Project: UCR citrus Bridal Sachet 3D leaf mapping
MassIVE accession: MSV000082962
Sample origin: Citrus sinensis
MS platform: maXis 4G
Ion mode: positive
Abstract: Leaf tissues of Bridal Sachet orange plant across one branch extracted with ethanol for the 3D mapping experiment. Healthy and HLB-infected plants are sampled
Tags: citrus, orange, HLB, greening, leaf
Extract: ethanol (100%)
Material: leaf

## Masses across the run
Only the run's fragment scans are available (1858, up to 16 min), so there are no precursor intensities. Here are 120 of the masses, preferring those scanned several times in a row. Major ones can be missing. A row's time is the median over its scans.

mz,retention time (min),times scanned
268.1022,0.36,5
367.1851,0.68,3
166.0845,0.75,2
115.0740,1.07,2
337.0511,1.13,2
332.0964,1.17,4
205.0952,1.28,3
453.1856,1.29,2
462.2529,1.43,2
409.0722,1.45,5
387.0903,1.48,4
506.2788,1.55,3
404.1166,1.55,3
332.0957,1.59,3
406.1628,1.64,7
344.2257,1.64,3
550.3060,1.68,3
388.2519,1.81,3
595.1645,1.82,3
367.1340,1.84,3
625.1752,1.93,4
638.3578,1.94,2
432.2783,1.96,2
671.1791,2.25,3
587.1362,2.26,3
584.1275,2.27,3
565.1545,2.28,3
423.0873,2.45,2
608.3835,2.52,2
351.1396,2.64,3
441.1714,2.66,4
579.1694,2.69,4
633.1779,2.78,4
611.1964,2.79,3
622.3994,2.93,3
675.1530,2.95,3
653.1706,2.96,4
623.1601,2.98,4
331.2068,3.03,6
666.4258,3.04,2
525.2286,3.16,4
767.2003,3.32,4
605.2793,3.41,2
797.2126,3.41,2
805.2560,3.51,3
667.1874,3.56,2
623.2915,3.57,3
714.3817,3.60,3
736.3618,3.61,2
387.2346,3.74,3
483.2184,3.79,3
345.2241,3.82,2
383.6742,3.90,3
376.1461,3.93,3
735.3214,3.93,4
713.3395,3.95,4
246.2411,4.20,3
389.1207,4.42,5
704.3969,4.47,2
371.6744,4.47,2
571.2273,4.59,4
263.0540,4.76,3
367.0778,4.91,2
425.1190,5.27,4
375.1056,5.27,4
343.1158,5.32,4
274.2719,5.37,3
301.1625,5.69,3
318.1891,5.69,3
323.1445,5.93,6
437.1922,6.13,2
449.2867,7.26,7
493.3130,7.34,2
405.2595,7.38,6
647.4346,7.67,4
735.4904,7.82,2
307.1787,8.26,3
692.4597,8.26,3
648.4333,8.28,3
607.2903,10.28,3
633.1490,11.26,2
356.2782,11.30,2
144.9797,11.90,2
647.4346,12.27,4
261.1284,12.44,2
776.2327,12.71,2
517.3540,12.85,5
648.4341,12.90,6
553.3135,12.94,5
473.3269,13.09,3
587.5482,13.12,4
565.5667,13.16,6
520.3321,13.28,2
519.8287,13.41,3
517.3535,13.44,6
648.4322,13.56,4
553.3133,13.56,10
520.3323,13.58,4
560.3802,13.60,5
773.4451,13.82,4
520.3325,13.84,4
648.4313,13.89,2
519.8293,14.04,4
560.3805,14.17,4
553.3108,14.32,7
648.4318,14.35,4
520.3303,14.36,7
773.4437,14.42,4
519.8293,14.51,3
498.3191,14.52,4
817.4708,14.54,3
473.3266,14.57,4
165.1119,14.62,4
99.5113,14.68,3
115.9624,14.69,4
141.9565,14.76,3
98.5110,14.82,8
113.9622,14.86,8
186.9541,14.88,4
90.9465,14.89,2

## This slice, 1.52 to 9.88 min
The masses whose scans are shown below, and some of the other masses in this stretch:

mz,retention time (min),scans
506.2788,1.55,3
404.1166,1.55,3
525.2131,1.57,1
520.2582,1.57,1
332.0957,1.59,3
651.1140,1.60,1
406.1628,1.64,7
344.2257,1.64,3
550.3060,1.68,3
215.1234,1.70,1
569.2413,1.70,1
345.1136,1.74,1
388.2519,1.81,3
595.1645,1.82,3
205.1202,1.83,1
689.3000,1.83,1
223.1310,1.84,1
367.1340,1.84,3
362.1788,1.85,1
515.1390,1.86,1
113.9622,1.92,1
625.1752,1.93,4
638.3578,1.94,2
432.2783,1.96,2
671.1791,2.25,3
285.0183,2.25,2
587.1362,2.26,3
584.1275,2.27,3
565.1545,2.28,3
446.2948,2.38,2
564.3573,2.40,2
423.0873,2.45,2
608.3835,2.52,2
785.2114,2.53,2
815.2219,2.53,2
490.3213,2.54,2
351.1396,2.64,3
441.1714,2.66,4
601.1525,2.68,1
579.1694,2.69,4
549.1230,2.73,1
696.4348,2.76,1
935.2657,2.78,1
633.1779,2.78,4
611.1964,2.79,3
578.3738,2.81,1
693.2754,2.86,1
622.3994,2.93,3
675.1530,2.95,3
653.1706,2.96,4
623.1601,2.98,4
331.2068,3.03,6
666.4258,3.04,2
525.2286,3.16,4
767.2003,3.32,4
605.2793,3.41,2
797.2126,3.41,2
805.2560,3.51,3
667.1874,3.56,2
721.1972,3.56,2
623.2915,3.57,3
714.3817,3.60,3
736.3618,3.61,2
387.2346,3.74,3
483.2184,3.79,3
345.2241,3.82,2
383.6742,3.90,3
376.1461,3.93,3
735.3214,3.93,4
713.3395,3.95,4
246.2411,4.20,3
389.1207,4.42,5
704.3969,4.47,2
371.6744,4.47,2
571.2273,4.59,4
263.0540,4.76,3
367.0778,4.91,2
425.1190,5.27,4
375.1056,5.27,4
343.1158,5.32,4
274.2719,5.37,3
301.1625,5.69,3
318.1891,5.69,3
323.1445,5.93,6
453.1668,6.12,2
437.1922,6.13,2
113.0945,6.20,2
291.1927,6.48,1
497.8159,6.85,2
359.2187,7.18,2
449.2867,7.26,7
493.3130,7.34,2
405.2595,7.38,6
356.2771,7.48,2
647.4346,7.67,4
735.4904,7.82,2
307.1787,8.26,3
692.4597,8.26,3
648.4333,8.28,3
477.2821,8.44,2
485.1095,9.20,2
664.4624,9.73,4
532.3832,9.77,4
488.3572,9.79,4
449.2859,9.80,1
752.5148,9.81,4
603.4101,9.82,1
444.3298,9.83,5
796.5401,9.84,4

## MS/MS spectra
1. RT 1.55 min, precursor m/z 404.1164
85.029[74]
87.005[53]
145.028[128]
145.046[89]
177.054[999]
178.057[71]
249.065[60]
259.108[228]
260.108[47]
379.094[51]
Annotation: Ion formula probably C16H22NO11+. This ion alone may not settle the call. (p = 0.85).
Assigned peaks:
85.029 C4H5O2+
145.028 C9H5O2+
177.054 C10H9O3+

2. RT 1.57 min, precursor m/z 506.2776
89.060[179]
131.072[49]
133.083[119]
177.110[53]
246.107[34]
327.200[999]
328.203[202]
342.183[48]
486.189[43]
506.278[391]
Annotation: Likely formula C20H40O13 ([M+NH4]+, ion C20H44NO13+). (p = 0.88). Class: Organooxygen compounds.
Assigned peaks:
89.060 C4H9O2+
177.110 C8H17O4+
327.200 C14H31O8+ (C6H13NO5 lost)
506.278 precursor
Structure candidates for C20H40O13 [M+NH4]+, most likely first:
OCCOCCOCCOCCOCCOCCOCCOC1OC(CO)C(O)C(O)C1O (in silico) (0.20)
other (0.80)

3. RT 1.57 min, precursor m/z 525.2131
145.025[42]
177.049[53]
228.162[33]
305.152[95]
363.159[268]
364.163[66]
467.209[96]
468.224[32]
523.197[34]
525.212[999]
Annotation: Ion formula probably C20H38NaO14+. This ion alone may not settle the call. (p = 0.73).
Assigned peaks:
363.159 C14H28NaO9+ (C6H10O5 lost)
525.212 precursor

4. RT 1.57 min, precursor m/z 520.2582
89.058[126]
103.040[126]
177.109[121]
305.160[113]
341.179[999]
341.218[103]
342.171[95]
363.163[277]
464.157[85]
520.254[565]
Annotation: Ion formula probably C20H42NO14+. This scan alone may not settle the call. (p = 0.73).
Assigned peaks:
89.058 C4H9O2+
103.040 C4H7O3+
341.179 C14H29O9+ (C6H13NO5 lost)
Structure candidates for C20H38O14 [M+NH4]+, most likely first:
O=C(O)COCCOCCOCCOCCOCCOCCOC1OC(CO)C(O)C(O)C1O (in silico) (0.10)
other (0.90)

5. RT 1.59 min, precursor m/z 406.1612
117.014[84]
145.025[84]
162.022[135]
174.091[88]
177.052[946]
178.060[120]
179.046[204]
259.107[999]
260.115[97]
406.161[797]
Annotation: Ion formula probably C24H24NO5+. This scan alone may not settle the call. Much of the strong signal is not assigned to this ion.

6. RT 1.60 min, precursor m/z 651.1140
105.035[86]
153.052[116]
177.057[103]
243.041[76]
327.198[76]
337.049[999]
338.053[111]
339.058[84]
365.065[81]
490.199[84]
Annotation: Ion formula probably C26H28NaO18+. This scan alone may not settle the call. (p = 0.73).
Assigned peaks:
153.052 C6H10NaO3+
243.041 C15H8NaO2+
339.058 C11H15O12+

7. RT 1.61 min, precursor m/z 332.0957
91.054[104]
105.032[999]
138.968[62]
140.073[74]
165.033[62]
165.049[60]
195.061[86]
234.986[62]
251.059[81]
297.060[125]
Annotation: Likely formula C13H14O9 ([M+NH4]+, ion C13H18NO9+). This scan alone may not settle the call. (p = 0.91).
Assigned peaks:
91.054 C7H7+
105.032 C7H5O+
297.060 C13H13O8+ (H2O + NH3 lost)
Structure candidates for C13H14O9 [M+NH4]+, most likely first:
2-benzoyloxy-3,4,5-trihydroxyhexanedioic acid, O=C(OC(C(=O)O)C(O)C(O)C(O)C(=O)O)c1ccccc1 (0.45)
O=C(OC(C(O)C(=O)O)C(O)C(O)C(=O)O)c1ccccc1 (in silico) (0.04)
other (0.51)

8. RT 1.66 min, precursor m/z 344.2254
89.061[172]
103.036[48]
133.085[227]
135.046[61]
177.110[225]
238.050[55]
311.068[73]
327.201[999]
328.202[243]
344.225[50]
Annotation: [M+NH4]+ of C14H30O8, probably heptaethylene glycol, OCCOCCOCCOCCOCCOCCOCCO. (p = 0.89). Class: Organooxygen compounds. This scan alone may not settle the call.
Assigned peaks:
133.085 C6H13O3+ (piece *CCOCCOCCO)
327.201 C14H31O8+ (NH3 lost)
344.225 precursor
Structure candidates for C14H30O8 [M+NH4]+, most likely first:
heptaethylene glycol, OCCOCCOCCOCCOCCOCCOCCO (0.89)
other (0.11)

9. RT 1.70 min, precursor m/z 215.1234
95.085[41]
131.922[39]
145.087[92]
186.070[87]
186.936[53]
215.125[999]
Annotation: Ion formula probably C9H20NaO4+. This ion alone may not settle the call.

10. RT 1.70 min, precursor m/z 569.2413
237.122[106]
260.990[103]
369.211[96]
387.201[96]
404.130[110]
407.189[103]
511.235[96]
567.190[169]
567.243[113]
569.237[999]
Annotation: Mass differences fit C6H10O5 to 407.189. No formula scored well. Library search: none.

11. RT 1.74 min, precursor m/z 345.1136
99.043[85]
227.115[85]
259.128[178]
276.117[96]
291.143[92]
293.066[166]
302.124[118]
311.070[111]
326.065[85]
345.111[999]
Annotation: Ion formula probably C13H22NaO9+. This ion alone may not settle the call.

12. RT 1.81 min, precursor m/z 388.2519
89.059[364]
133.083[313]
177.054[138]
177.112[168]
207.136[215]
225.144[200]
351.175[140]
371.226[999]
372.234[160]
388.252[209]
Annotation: [M+NH4]+ of C16H34O9, probably Octaethylene glycol, OCCOCCOCCOCCOCCOCCOCCOCCO. (p = 0.77). Class: Organooxygen compounds.
Assigned peaks:
89.059 C4H9O2+ (piece *CCOCCO)
177.054 C10H9O3+
177.112 C8H17O4+ (piece *CCOCCOCCOCCO)
207.136 C13H19O2+
371.226 C16H35O9+ (NH3 lost)
388.252 precursor
Structure candidates for C16H34O9 [M+NH4]+, most likely first:
Octaethylene glycol, OCCOCCOCCOCCOCCOCCOCCOCCO (0.77)
other (0.23)

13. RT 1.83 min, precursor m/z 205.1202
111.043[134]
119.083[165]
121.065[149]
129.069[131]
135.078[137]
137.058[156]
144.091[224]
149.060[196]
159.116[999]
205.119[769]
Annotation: Mass differences fit C5H8 to 137.058. Formula candidates: C13H17O2+, score 0.79. If C13H17O2+: fragment formulas: 159.116 C12H15+, 149.060 C9H9O2+, 137.058 C8H9O2+, 129.069 C10H9+, 121.065 C8H9O+, 111.043 C6H7O2+. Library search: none.

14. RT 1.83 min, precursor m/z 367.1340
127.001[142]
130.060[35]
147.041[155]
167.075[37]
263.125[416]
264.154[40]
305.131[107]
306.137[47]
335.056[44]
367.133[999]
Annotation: Likely formula C16H24O8 ([M+Na]+, ion C16H24NaO8+). This scan alone may not settle the call. (p = 0.91).
Assigned peaks:
147.041 C7H8NaO2+

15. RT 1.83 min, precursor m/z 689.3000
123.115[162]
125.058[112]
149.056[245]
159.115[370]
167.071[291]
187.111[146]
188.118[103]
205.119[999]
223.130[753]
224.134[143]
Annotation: Ion formula probably C32H49O16+. (p = 0.62).
Assigned peaks:
123.115 C9H15+
125.058 C7H9O2+
159.115 C12H15+
167.071 C9H11O3+
187.111 C13H15O+
223.130 C13H19O3+

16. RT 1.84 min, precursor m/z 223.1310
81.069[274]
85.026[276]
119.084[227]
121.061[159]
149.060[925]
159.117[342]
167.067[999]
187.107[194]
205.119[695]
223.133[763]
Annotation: Composition C13H19O3+; not identified further. This scan alone may not settle the call.

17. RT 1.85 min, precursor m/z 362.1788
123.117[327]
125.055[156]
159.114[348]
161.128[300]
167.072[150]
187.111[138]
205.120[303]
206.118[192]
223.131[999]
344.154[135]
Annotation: Comes out with scan 14, and together they fit one molecule, C16H24O8, as [M+Na]+ there and [M+NH4]+ here. That would make the ion C16H28NO8+.
Assigned peaks:
123.117 C9H15+
187.111 C13H15O+
205.120 C13H17O2+
223.131 C13H19O3+ (C3H9NO5 lost)

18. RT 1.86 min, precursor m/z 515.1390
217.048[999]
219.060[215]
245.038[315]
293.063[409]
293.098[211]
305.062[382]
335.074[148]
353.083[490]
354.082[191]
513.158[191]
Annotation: Composition C22H27O14+; not identified further. This scan alone may not settle the call. (p = 0.91).
Assigned peaks:
217.048 C12H9O4+
293.063 C14H13O7+
293.098 C15H17O6+
305.062 C15H13O7+
335.074 C16H15O8+ (C6H12O6 lost)
353.083 C16H17O9+ (C6H10O5 lost)

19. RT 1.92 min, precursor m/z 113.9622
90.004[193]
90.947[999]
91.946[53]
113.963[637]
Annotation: Likely inorganic or metal-containing ion. This scan alone may not settle the call. (p = 0.58)

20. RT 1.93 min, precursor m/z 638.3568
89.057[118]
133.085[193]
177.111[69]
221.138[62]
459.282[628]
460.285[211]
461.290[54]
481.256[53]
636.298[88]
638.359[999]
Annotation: Composition C26H56NO16+; not identified further. (p = 0.95). Class: Organooxygen compounds. This scan alone may not settle the call.
Assigned peaks:
133.085 C6H13O3+
177.111 C8H17O4+
221.138 C10H21O5+
638.359 precursor

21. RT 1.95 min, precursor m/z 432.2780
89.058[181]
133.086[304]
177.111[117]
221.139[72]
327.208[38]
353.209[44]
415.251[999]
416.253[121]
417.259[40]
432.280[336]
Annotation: [M+NH4]+ of C18H38O10, probably Nonaethylene glycol, OCCOCCOCCOCCOCCOCCOCCOCCOCCO. (p = 0.83). Class: Organooxygen compounds.
Assigned peaks:
89.058 C4H9O2+ (piece *CCOCCO)
133.086 C6H13O3+ (piece *CCOCCOCCO)
177.111 C8H17O4+ (piece *CCOCCOCCOCCO)
221.139 C10H21O5+ (piece *CCOCCOCCOCCOCCO)
415.251 C18H39O10+ (NH3 lost)
432.280 precursor
Structure candidates for C18H38O10 [M+NH4]+, most likely first:
Nonaethylene glycol, OCCOCCOCCOCCOCCOCCOCCOCCOCCO (0.83)
other (0.17)

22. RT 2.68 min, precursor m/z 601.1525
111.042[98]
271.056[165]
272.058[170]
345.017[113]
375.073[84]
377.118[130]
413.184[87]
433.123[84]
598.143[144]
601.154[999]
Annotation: Ion formula probably C27H30NaO14+. (p = 0.75).
Assigned peaks:
111.042 C4H8NaO2+
345.017 C14H10NaO9+
601.154 precursor
Structure candidates for C27H30O14 [M+Na]+, most likely first:
Isorhoifolin, CC1OC(OCC2OC(Oc3cc(O)c4c(=O)cc(-c5ccc(O)cc5)oc4c3)C(O)C(O)C2O)C(O)C(O)C1O (0.14)
Rhoifolin, CC1OC(OC2C(Oc3cc(O)c4c(=O)cc(-c5ccc(O)cc5)oc4c3)OC(CO)C(O)C2O)C(O)C(O)C1O (0.10)
CC1OC(OCC2OC(Oc3ccc4oc(-c5ccc(O)cc5)cc(=O)c4c3O)C(O)C(O)C2O)C(O)C(O)C1O (0.05)
7,3',4'-Trihydroxyflavone 7-rutinoside, CC1OC(OCC2OC(Oc3ccc4c(=O)cc(-c5ccc(O)c(O)c5)oc4c3)C(O)C(O)C2O)C(O)C(O)C1O (0.05)
CC1OC(OC2C(Oc3ccc4c(=O)cc(-c5ccc(O)c(O)c5)oc4c3)OC(CO)C(O)C2O)C(O)C(O)C1O (0.04)
other (0.62)

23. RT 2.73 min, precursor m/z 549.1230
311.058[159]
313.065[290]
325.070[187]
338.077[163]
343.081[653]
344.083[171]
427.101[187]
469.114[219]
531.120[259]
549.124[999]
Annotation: Ion formula probably C25H25O14+.

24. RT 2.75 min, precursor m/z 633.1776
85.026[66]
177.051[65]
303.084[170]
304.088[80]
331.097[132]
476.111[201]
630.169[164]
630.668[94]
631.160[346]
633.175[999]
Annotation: Composition C28H34NaO15+; not identified further. (p = 1.00).
Assigned peaks:
85.026 C2H6NaO2+
177.051 C8H10NaO3+
633.175 precursor

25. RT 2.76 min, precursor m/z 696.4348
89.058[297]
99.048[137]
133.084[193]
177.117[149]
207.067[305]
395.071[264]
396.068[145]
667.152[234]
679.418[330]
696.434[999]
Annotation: Composition C30H66NO16+; not identified further. This scan alone may not settle the call.

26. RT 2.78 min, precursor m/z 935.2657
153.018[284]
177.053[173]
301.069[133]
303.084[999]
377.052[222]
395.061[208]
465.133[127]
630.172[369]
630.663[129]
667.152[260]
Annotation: Ion formula probably C39H51O26+. (p = 0.77).
Assigned peaks:
153.018 C7H5O4+
177.053 C10H9O3+
301.069 C16H13O6+
303.084 C16H15O6+
395.061 C17H15O11+

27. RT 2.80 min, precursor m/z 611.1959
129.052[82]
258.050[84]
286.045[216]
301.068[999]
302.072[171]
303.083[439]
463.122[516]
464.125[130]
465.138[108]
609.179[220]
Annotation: [M+H]+ of C28H34O15; probably Hesperidin, COc1ccc(C2CC(=O)c3c(O)cc(OC4OC(COC5OC(C)C(O)C(O)C5O)C(O)C(O)C4O)cc3O2)cc1O or a near isomer. (p = 0.82). Class: Flavonoids.
Assigned peaks:
301.068 C16H13O6+
303.083 C16H15O6+
463.122 C22H23O11+ (C6H12O4 lost)
465.138 C22H25O11+ (C6H10O4 lost)
Structure candidates for C28H34O15 [M+H]+, most likely first:
Hesperidin, COc1ccc(C2CC(=O)c3c(O)cc(OC4OC(COC5OC(C)C(O)C(O)C5O)C(O)C(O)C4O)cc3O2)cc1O (0.35)
Neohesperidin, COc1ccc(C2CC(=O)c3c(O)cc(OC4OC(CO)C(O)C(O)C4OC4OC(C)C(O)C(O)C4O)cc3O2)cc1O (0.04)
Clematin, COc1cc(C2CC(=O)c3c(O)cc(OC4OC(COC5OC(C)C(O)C(O)C5O)C(O)C(O)C4O)cc3O2)ccc1O (0.04)
COc1ccc(C=CC(=O)c2c(O)cc(OC3OC(CO)C(O)C(O)C3OC3OC(C)C(O)C(O)C3O)cc2O)cc1O (0.04)
other (0.53)

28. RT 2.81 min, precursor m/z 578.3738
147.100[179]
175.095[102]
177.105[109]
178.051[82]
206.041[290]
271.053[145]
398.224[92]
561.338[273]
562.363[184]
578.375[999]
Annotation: Composition C25H56NO13+; not identified further. This scan alone may not settle the call.

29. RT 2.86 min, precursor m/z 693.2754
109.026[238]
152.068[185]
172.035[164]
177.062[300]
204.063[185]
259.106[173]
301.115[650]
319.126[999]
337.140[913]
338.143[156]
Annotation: Ion formula probably C35H41N4O11+. This scan alone may not settle the call. (p = 0.69).
Assigned peaks:
172.035 C5H6N3O4+
177.062 C4H9N4O4+
259.106 C14H15N2O3+

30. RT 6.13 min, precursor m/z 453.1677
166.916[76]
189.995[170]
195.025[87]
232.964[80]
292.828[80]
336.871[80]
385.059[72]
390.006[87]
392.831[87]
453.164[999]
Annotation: Ion formula probably C24H30KO6+. This ion alone may not settle the call.

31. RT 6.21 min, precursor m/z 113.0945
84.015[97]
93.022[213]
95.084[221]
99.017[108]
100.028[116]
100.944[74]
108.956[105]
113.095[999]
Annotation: Likely formula C7H12O ([M+H]+, ion C7H13O+).

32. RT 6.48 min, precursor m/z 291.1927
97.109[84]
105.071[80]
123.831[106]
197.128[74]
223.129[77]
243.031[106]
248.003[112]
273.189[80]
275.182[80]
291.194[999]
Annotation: Composition C18H27O3+; not identified further. This scan alone may not settle the call.

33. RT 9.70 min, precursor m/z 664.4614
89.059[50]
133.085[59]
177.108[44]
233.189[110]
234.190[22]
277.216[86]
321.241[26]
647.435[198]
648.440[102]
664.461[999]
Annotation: [M+NH4]+ of C34H62O11; best candidate, uncertain: Oxtoxynol-10, CC(C)(C)CC(C)(C)c1ccc(OCCOCCOCCOCCOCCOCCOCCOCCOCCOCCO)cc1. (p = 0.59). Class: Benzene and substituted derivatives.
Assigned peaks:
89.059 C4H9O2+
133.085 C6H13O3+
233.189 C16H25O+
277.216 C18H29O2+
321.241 C20H33O3+
647.435 C34H63O11+ (NH3 lost)
664.461 precursor
Structure candidates for C34H62O11 [M+NH4]+, most likely first:
Oxtoxynol-10, CC(C)(C)CC(C)(C)c1ccc(OCCOCCOCCOCCOCCOCCOCCOCCOCCOCCO)cc1 (0.59)
CCCCCCCCc1ccc(OCCOCCOCCOCCOCCOCCOCCOCCOCCOCCO)cc1 (0.10)
CCCCCC(C)(C)c1ccc(OCCOCCOCCOCCOCCOCCOCCOCCOCCOCCO)cc1 (0.04)
other (0.27)

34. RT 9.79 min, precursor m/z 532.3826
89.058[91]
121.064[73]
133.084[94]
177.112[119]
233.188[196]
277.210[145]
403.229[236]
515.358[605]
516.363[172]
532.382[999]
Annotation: [M+NH4]+ of C28H50O8, probably CC(C)(C)CC(C)(C)c1ccc(OCCOCCOCCOCCOCCOCCOCCO)cc1. (p = 0.75). Class: Benzene and substituted derivatives.
Assigned peaks:
121.064 C8H9O+
233.188 C16H25O+ (piece *CCOc1ccc(C(C)(C)CC(C)(C)C)cc1)
403.229 C20H35O8+ (piece *c1ccc(OCCOCCOCCOCCOCCOCCOCCO)cc1)
515.358 C28H51O8+ (NH3 lost)
532.382 precursor
Structure candidates for C28H50O8 [M+NH4]+, most likely first:
CC(C)(C)CC(C)(C)c1ccc(OCCOCCOCCOCCOCCOCCOCCO)cc1 (0.75)
CCCCCC(C)(C)c1ccc(OCCOCCOCCOCCOCCOCCOCCO)cc1 (0.04)
other (0.21)

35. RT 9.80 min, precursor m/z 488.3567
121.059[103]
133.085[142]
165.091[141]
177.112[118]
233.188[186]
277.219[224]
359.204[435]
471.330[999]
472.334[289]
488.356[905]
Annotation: [M+NH4]+ of C26H46O7, probably CC(C)(C)CC(C)(C)c1ccc(OCCOCCOCCOCCOCCOCCO)cc1. (p = 0.74). Class: Benzene and substituted derivatives.
Assigned peaks:
165.091 C10H13O2+
233.188 C16H25O+ (piece *CCOc1ccc(C(C)(C)CC(C)(C)C)cc1)
359.204 C18H31O7+ (piece *c1ccc(OCCOCCOCCOCCOCCOCCO)cc1)
471.330 C26H47O7+ (NH3 lost)
488.356 precursor
Structure candidates for C26H46O7 [M+NH4]+, most likely first:
CC(C)(C)CC(C)(C)c1ccc(OCCOCCOCCOCCOCCOCCO)cc1 (0.74)
other (0.26)

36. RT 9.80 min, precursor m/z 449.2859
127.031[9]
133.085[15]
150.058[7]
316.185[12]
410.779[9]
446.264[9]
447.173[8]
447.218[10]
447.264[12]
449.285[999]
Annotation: Composition C24H42NaO6+; not identified further. This ion alone may not settle the call.

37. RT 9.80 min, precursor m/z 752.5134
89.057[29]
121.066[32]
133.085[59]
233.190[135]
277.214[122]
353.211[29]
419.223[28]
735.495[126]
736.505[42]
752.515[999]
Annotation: Ion formula probably C38H74NO13+. This scan alone may not settle the call. (p = 0.79).
Assigned peaks:
121.066 C8H9O+
133.085 C6H13O3+
233.190 C16H25O+
277.214 C18H29O2+
353.211 C23H29O3+
419.223 C20H35O9+
752.515 precursor
Structure candidates for C38H70O13 [M+NH4]+, most likely first:
CC(C)(C)CC(C)(C)c1ccc(OCCOCCOCCOCCOCCOCCOCCOCCOCCOCCOCCOCCO)cc1 (0.13)
CCCCCCCCc1ccc(OCCOCCOCCOCCOCCOCCOCCOCCOCCOCCOCCOCCO)cc1 (0.09)
other (0.78)

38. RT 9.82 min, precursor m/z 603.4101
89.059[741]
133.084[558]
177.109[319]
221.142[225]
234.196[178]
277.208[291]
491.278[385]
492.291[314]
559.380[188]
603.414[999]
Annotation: Ion formula probably C32H59O10+. This scan alone may not settle the call.

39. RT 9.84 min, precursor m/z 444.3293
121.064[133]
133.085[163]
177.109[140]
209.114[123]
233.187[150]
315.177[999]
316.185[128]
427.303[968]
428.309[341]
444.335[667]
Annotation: [M+NH4]+ of C24H42O6, probably CC(C)(C)CC(C)(C)c1ccc(OCCOCCOCCOCCOCCO)cc1. (p = 0.73). Class: Benzene and substituted derivatives.
Assigned peaks:
121.064 C8H9O+
233.187 C16H25O+ (piece *CCOc1ccc(C(C)(C)CC(C)(C)C)cc1)
315.177 C16H27O6+ (piece *c1ccc(OCCOCCOCCOCCOCCO)cc1)
427.303 C24H43O6+ (NH3 lost)
444.335 precursor
Structure candidates for C24H42O6 [M+NH4]+, most likely first:
CC(C)(C)CC(C)(C)c1ccc(OCCOCCOCCOCCOCCO)cc1 (0.73)
CCCCCC(C)(C)c1ccc(OCCOCCOCCOCCOCCO)cc1 (0.05)
other (0.22)

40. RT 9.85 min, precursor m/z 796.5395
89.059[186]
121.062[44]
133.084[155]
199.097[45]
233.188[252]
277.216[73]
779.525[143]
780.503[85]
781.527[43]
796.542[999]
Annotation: Ion formula probably C40H78NO14+. This scan alone may not settle the call. (p = 0.75).
Assigned peaks:
89.059 C4H9O2+
199.097 C10H15O4+
233.188 C16H25O+
277.216 C18H29O2+
780.503 C39H74NO14+ (CH4 lost)
796.542 precursor
Structure candidates for C40H74O14 [M+NH4]+, most likely first:
CCCCCCCCc1ccc(OCCOCCOCCOCCOCCOCCOCCOCCOCCOCCOCCOCCOCCO)cc1 (0.07)
Triton X-100.13, CC(C)(C)CC(C)(C)c1ccc(OCCOCCOCCOCCOCCOCCOCCOCCOCCOCCOCCOCCOCCO)cc1 (0.05)
other (0.88)

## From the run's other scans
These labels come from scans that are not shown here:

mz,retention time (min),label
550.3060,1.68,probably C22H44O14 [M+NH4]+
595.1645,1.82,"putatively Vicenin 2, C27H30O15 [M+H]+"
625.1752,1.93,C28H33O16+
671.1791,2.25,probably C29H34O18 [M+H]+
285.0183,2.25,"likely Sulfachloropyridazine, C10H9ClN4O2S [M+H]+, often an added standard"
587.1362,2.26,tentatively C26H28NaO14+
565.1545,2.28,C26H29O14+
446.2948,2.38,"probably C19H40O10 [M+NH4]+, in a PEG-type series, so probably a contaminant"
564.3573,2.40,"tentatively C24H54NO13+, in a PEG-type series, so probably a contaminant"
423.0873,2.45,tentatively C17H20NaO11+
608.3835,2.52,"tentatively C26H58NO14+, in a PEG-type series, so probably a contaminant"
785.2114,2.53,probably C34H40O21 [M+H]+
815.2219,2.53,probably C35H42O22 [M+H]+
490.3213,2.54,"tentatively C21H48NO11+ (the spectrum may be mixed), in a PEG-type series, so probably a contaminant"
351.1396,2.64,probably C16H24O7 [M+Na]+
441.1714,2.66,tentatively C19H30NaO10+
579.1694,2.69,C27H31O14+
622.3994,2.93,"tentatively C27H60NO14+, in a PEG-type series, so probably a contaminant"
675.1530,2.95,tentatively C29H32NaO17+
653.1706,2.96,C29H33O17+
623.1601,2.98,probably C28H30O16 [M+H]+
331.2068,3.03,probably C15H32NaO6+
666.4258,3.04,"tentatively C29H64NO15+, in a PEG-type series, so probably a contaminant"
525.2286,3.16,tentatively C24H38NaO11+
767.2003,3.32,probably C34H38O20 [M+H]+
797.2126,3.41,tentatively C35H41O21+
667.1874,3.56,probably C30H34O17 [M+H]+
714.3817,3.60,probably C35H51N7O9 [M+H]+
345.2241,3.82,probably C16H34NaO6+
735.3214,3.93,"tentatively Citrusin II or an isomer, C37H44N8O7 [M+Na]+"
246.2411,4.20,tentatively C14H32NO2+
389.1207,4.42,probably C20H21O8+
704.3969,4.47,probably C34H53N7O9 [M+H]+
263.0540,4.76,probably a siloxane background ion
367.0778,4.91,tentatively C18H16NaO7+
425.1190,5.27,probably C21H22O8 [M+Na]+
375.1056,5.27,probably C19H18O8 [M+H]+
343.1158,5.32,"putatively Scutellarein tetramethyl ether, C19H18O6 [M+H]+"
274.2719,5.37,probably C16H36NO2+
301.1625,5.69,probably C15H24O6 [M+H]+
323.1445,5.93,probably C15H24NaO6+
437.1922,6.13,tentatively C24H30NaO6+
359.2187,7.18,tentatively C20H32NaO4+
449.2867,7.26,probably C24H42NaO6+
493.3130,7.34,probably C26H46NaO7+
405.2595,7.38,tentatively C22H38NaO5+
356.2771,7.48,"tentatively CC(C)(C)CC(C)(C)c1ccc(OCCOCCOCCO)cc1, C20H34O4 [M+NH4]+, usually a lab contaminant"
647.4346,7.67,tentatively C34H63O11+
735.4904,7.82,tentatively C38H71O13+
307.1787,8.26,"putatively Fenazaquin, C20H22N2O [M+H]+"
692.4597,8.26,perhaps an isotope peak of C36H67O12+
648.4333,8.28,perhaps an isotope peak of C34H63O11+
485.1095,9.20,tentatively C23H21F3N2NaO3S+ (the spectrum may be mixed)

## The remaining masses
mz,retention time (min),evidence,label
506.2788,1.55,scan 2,probably C20H40O13 [M+NH4]+
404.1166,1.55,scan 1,tentatively C16H22NO11+
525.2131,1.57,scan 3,tentatively C20H38NaO14+
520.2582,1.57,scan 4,tentatively C20H42NO14+
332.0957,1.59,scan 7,probably C13H14O9 [M+NH4]+
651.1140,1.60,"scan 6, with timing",probably [2M+Na]+ of the molecule that gives 332.0957 (C13H14O9)
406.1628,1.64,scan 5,tentatively C24H24NO5+ (the spectrum may be mixed)
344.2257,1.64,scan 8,"likely heptaethylene glycol, C14H30O8 [M+NH4]+, usually a lab contaminant"
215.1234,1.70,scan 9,tentatively C9H20NaO4+
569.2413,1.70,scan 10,not assigned
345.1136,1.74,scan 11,tentatively C13H22NaO9+
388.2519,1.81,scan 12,"likely Octaethylene glycol, C16H34O9 [M+NH4]+, usually a lab contaminant"
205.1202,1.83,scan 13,not assigned
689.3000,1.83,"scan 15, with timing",probably [2M+H]+ of the molecule that gives 362.1788 (C16H24O8)
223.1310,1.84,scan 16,probably C13H19O3+
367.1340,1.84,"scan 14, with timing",probably [M+Na]+ of the molecule that gives 362.1788 (C16H24O8)
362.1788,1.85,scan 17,probably C16H24O8 [M+NH4]+
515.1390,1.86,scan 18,probably C22H27O14+
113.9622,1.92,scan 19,probably an inorganic or metal-containing ion
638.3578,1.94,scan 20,probably C26H56NO16+
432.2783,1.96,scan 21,"likely Nonaethylene glycol, C18H38O10 [M+NH4]+, usually a lab contaminant"
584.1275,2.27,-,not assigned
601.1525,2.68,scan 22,tentatively C27H30NaO14+
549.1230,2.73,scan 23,tentatively C25H25O14+
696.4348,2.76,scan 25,"probably C30H66NO16+, in a PEG-type series, so probably a contaminant"
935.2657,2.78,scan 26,tentatively C39H51O26+
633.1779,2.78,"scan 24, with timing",probably [M+Na]+ of the molecule that gives 611.1964 (likely Hesperidin or an isomer)
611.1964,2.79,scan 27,"likely Hesperidin or an isomer, C28H34O15 [M+H]+"
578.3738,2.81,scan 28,"probably C25H56NO13+, in a PEG-type series, so probably a contaminant"
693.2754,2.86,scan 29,tentatively C35H41N4O11+
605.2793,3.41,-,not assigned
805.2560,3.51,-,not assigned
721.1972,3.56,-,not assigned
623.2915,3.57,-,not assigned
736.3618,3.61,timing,probably [M+Na]+ of the molecule that gives 714.3817 (C35H51N7O9)
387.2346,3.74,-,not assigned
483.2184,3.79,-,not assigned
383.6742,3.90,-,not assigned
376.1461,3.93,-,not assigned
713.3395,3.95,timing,probably [M+H]+ of the molecule that gives 735.3214 (tentatively Citrusin II or an isomer)
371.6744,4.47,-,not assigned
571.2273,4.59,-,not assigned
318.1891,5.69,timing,probably [M+NH4]+ of the molecule that gives 301.1625 (C15H24O6)
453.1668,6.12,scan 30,tentatively C24H30KO6+
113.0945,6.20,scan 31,probably C7H12O [M+H]+
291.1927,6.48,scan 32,probably C18H27O3+
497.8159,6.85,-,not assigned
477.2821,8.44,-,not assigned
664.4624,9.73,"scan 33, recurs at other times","tentatively Oxtoxynol-10, C34H62O11 [M+NH4]+, usually a lab contaminant (perhaps background, or a peak's tail)"
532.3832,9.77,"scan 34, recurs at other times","likely CC(C)(C)CC(C)(C)c1ccc(OCCOCCOCCOCCOCCOCCOCCO)cc1, C28H50O8 [M+NH4]+, usually a lab contaminant (perhaps background, or a peak's tail)"
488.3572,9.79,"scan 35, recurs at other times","likely CC(C)(C)CC(C)(C)c1ccc(OCCOCCOCCOCCOCCOCCO)cc1, C26H46O7 [M+NH4]+, usually a lab contaminant (perhaps background, or a peak's tail)"
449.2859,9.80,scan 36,probably C24H42NaO6+
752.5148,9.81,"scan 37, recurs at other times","tentatively C38H74NO13+ (perhaps background, or a peak's tail)"
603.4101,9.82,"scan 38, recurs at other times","tentatively C32H59O10+ (perhaps background, or a peak's tail)"
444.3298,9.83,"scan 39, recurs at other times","likely CC(C)(C)CC(C)(C)c1ccc(OCCOCCOCCOCCOCCO)cc1, C24H42O6 [M+NH4]+, usually a lab contaminant (perhaps background, or a peak's tail)"
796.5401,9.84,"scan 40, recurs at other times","tentatively C40H78NO14+ (perhaps background, or a peak's tail)"

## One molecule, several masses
- At 1.59 min, 2 masses probably come from one molecule, C13H14O9: 332.0957 [M+NH4]+ and 651.1140 [2M+Na]+.
- At 1.85 min, 3 masses probably come from one molecule, C16H24O8: 362.1788 [M+NH4]+, 367.1340 [M+Na]+ and 689.3000 [2M+H]+.
- At 2.79 min, 2 masses probably come from one molecule, likely Hesperidin or an isomer (C28H34O15): 611.1964 [M+H]+ and 633.1779 [M+Na]+.
- At 3.60 min, 2 masses probably come from one molecule, C35H51N7O9: 714.3817 [M+H]+ and 736.3618 [M+Na]+.
- At 3.93 min, 2 masses probably come from one molecule, tentatively Citrusin II or an isomer (C37H44N8O7): 735.3214 [M+Na]+ and 713.3395 [M+H]+.
- At 5.69 min, 2 masses probably come from one molecule, C15H24O6: 301.1625 [M+H]+ and 318.1891 [M+NH4]+.